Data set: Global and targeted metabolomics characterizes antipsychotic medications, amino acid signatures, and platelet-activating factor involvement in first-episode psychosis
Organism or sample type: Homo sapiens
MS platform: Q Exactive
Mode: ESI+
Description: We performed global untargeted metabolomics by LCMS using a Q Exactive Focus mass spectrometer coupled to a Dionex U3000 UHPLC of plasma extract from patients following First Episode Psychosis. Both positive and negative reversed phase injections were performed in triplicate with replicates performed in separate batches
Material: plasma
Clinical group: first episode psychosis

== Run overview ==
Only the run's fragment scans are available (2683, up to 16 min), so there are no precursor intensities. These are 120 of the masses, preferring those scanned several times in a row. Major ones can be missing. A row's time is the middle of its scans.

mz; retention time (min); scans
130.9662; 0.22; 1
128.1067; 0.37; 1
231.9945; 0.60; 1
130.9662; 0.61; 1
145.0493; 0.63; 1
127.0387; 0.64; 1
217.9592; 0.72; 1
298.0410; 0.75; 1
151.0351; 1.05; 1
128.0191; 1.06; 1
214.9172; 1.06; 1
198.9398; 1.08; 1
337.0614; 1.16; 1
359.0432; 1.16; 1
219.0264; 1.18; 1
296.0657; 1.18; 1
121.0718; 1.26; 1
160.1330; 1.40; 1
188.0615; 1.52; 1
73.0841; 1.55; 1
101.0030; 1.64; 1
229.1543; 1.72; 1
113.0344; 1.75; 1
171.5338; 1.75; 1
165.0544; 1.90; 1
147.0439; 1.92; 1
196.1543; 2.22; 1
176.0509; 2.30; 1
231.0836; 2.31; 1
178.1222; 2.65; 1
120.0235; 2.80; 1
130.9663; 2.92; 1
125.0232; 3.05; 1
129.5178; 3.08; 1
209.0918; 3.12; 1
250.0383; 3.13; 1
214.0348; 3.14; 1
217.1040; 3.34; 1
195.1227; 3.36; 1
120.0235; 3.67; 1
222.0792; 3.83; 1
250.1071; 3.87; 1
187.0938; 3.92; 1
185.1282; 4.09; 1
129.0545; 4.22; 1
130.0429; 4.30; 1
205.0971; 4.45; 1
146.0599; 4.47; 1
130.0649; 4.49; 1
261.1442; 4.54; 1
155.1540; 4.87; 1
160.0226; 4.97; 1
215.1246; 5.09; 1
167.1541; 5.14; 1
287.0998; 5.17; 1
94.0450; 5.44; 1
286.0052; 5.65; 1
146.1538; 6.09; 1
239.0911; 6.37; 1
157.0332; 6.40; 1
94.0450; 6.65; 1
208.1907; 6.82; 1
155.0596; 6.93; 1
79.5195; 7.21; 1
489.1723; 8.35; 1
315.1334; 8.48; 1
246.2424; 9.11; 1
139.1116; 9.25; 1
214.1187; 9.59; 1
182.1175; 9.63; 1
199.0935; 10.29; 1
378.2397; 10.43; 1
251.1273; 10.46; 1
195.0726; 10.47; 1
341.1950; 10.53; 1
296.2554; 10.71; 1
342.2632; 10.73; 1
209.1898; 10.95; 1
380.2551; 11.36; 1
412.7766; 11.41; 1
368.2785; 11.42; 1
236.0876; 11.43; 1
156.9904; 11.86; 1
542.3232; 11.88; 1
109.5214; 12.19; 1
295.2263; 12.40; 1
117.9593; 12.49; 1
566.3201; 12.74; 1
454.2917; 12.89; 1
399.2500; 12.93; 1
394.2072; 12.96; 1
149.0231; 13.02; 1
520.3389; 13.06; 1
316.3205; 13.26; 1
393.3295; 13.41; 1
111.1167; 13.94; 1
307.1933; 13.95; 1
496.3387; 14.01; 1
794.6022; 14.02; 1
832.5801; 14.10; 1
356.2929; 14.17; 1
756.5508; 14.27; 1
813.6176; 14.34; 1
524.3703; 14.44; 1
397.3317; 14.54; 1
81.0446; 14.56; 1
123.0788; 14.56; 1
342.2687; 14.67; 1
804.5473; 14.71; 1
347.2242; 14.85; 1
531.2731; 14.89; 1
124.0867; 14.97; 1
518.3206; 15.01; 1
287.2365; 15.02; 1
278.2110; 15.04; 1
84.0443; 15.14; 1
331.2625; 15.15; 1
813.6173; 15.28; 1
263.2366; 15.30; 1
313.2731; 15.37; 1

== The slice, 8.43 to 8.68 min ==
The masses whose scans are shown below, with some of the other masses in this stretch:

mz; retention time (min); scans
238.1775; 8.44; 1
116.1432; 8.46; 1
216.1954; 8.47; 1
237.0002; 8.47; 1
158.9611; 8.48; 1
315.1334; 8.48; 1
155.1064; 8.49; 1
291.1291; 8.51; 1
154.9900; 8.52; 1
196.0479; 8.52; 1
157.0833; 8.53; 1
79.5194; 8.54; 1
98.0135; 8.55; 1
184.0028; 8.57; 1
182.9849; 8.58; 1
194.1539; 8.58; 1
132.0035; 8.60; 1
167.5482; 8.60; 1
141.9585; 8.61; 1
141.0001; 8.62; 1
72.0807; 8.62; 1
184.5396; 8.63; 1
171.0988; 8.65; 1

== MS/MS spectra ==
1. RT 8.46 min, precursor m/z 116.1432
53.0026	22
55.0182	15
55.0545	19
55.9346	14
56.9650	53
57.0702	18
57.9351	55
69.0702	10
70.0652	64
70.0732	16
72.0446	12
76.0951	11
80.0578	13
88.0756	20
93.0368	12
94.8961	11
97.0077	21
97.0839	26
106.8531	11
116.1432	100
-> Losses from the precursor: C3H9N to 57.0702. By mass alone: 57.0702 C4H9+.

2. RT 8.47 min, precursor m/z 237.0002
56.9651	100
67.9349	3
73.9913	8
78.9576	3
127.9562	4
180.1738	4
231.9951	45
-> Likely calcium adduct ion: CaC8H9N2O2S+. Estimated probability 0.56.

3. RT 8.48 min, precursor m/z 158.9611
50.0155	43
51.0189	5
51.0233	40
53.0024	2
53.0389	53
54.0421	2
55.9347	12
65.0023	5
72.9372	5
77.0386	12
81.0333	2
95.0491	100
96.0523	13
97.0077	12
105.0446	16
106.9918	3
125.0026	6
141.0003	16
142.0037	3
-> Unassigned.

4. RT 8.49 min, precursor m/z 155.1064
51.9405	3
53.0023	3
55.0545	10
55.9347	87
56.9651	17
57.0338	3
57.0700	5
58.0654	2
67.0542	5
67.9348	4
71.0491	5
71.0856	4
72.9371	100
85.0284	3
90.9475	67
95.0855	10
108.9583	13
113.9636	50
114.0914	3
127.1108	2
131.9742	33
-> Best ion formula, uncertain: C9H15O2+. Much of the strong signal is not assigned to this ion.

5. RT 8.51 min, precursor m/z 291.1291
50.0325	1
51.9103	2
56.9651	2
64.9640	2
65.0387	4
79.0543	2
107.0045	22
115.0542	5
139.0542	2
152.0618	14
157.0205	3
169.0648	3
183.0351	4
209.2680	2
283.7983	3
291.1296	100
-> Tentatively Ethyltriphenylphosphonium, CC[P+](c1ccccc1)(c1ccccc1)c1ccccc1 (C20H20P, [M]+).

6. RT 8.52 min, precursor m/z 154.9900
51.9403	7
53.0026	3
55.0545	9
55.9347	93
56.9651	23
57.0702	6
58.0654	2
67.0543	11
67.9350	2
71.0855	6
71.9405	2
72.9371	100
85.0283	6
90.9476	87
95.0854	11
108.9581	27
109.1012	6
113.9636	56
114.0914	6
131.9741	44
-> Reads as inorganic or metal-containing ion. Estimated probability 0.80.

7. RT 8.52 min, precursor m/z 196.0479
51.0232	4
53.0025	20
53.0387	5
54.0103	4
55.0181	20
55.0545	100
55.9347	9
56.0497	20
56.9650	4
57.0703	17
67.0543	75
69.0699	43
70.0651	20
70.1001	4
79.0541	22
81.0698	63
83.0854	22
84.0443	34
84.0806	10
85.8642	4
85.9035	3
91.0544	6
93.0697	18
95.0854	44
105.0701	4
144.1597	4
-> By mass alone: 91.0544 C7H7+, 84.0443 C4H6NO+, 56.0497 C3H6N+, 55.0181 C3H3O+.

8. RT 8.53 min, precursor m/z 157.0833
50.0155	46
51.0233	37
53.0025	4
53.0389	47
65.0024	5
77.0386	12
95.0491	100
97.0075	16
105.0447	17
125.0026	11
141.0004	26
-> Best ion formula, uncertain: C6H14NaO3+. This spectrum alone may not be enough to confirm it.

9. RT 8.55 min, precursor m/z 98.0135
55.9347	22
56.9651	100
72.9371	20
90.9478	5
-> Reads as inorganic or metal-containing ion. Estimated probability 0.80.

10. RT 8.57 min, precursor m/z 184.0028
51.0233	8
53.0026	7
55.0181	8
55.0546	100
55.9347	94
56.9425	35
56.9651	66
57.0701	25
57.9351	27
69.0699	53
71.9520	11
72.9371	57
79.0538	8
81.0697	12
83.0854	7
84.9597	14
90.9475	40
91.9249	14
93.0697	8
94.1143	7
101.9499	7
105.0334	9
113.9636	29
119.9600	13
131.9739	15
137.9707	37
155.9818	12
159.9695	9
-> Reads as inorganic or metal-containing ion. Estimated probability 0.80.

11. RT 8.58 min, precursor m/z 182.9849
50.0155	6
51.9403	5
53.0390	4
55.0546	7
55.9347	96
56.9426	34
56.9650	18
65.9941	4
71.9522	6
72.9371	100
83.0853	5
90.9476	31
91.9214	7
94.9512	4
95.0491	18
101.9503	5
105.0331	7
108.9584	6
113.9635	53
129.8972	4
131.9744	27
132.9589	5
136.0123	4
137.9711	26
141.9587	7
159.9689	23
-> Reads as inorganic or metal-containing ion. Estimated probability 0.80.

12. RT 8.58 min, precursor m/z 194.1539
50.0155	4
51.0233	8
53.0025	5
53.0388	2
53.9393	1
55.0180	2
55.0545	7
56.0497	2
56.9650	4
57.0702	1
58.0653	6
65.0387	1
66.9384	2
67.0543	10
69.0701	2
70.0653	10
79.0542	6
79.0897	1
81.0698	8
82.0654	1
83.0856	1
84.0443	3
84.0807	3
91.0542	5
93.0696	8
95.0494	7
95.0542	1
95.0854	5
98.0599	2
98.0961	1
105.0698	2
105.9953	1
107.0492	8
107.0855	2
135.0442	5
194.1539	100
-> Best ion formula, uncertain: C12H20NO+. Estimated probability 0.75.
Peak formulas, by exact mass:
  194.1539 = C12H20NO+ (precursor)
  107.0855 = C8H11+ loss of C4H9NO
  107.0492 = C7H7O+ loss of C5H13N
  105.0698 = C8H9+ loss of C4H11NO
  98.0961 = C6H12N+ loss of C6H8O
  98.0599 = C5H8NO+ loss of C7H12
  95.0854 = C7H11+ loss of C5H9NO
  95.0494 = C6H7O+ loss of C6H13N
  93.0696 = C7H9+ loss of C5H11NO
  91.0542 = C7H7+ loss of C5H13NO
  84.0807 = C5H10N+ loss of C7H10O
  84.0443 = C4H6NO+ loss of C8H14
  83.0856 = C6H11+ loss of C6H9NO
  82.0654 = C5H8N+ loss of C7H12O
  81.0698 = C6H9+ loss of C6H11NO
  79.0542 = C6H7+ loss of C6H13NO
  70.0653 = C4H8N+ loss of C8H12O
  69.0701 = C5H9+ loss of C7H11NO
  67.0543 = C5H7+ loss of C7H13NO
  65.0387 = C5H5+ loss of C7H15NO
  58.0653 = C3H8N+ loss of C9H12O
  57.0702 = C4H9+ loss of C8H11NO
  56.0497 = C3H6N+ loss of C9H14O
  55.0545 = C4H7+ loss of C8H13NO
  55.0180 = C3H3O+ loss of C9H17N
  53.0388 = C4H5+ loss of C8H15NO
  53.0025 = C3HO+ loss of C9H19N
  51.0233 = C4H3+ loss of C8H17NO
  50.0155 = C4H2+•

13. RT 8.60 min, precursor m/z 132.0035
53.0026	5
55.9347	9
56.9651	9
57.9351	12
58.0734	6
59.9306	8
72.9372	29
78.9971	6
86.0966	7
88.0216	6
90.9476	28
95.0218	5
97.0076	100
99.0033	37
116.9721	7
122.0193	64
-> Reads as inorganic or metal-containing ion. This scan alone may not settle the call. Estimated probability 0.78.

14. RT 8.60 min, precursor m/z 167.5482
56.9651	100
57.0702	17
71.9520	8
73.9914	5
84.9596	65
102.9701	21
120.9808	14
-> Reads as inorganic or metal-containing ion. Estimated probability 0.80.

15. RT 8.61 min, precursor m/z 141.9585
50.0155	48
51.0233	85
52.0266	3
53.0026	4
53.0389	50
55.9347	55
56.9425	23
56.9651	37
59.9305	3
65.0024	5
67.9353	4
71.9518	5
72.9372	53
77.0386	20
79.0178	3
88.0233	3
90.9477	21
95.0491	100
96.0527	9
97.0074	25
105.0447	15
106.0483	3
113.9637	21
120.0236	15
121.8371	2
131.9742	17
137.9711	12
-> Likely iron adduct ion: FeC3H4NO2+. Estimated probability 0.97.

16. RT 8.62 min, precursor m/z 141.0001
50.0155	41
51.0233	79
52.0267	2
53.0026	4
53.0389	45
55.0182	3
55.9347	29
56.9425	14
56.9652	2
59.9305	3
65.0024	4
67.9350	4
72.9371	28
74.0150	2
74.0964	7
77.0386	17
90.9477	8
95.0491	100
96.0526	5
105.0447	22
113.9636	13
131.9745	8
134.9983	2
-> Composition C6H5O2S+; not identified further. May be an in-source fragment. Much of the strong signal is not assigned to this ion.

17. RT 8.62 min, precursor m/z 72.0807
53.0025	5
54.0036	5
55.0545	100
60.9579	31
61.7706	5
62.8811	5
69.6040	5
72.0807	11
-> Composition C4H10N+; not identified further. Estimated probability 1.00.
Peak formulas, by exact mass:
  72.0807 = C4H10N+ (precursor)
  55.0545 = C4H7+ loss of NH3

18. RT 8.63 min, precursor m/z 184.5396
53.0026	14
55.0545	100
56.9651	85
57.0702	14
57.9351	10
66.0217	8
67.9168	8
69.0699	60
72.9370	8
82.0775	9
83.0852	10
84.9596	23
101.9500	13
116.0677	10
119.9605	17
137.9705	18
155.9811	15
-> No annotation.

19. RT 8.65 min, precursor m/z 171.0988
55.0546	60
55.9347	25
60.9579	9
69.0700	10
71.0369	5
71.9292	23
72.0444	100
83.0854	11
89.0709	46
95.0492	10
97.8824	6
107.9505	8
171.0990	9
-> By mass alone: 95.0492 C6H7O+.

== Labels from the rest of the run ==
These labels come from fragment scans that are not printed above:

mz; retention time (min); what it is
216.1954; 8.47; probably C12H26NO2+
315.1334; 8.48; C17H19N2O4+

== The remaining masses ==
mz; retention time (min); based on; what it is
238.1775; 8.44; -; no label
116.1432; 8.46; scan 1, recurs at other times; no label (perhaps background, or a peak's tail)
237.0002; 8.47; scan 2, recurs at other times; probably a calcium adduct ion (perhaps background, or a peak's tail)
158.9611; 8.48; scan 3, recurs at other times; no label (perhaps background, or a peak's tail)
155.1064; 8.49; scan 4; tentatively C9H15O2+ (the spectrum may be mixed)
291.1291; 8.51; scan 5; tentatively Ethyltriphenylphosphonium, C20H20P [M]+, usually a lab contaminant
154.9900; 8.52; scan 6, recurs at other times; probably an inorganic or metal-containing ion (perhaps background, or a peak's tail)
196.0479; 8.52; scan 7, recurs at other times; no label (perhaps background, or a peak's tail)
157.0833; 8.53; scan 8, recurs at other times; tentatively C6H14NaO3+ (perhaps background, or a peak's tail)
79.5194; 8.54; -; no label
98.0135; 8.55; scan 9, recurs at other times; probably an inorganic or metal-containing ion (perhaps background, or a peak's tail)
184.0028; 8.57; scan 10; probably an inorganic or metal-containing ion
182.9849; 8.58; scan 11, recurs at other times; probably an inorganic or metal-containing ion (perhaps background, or a peak's tail)
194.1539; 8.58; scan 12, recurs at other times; tentatively C12H20NO+ (perhaps background, or a peak's tail)
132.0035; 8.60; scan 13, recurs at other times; probably an inorganic or metal-containing ion (perhaps background, or a peak's tail)
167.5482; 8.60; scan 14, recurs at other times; probably an inorganic or metal-containing ion (perhaps background, or a peak's tail)
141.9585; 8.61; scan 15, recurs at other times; probably an iron adduct ion (perhaps background, or a peak's tail)
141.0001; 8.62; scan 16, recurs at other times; probably C6H5O2S+ (the spectrum may be mixed) (perhaps background, or a peak's tail)
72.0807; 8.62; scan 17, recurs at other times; C4H10N+ (perhaps background, or a peak's tail)
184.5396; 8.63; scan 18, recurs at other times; no label (perhaps background, or a peak's tail)
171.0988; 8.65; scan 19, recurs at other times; no label (perhaps background, or a peak's tail)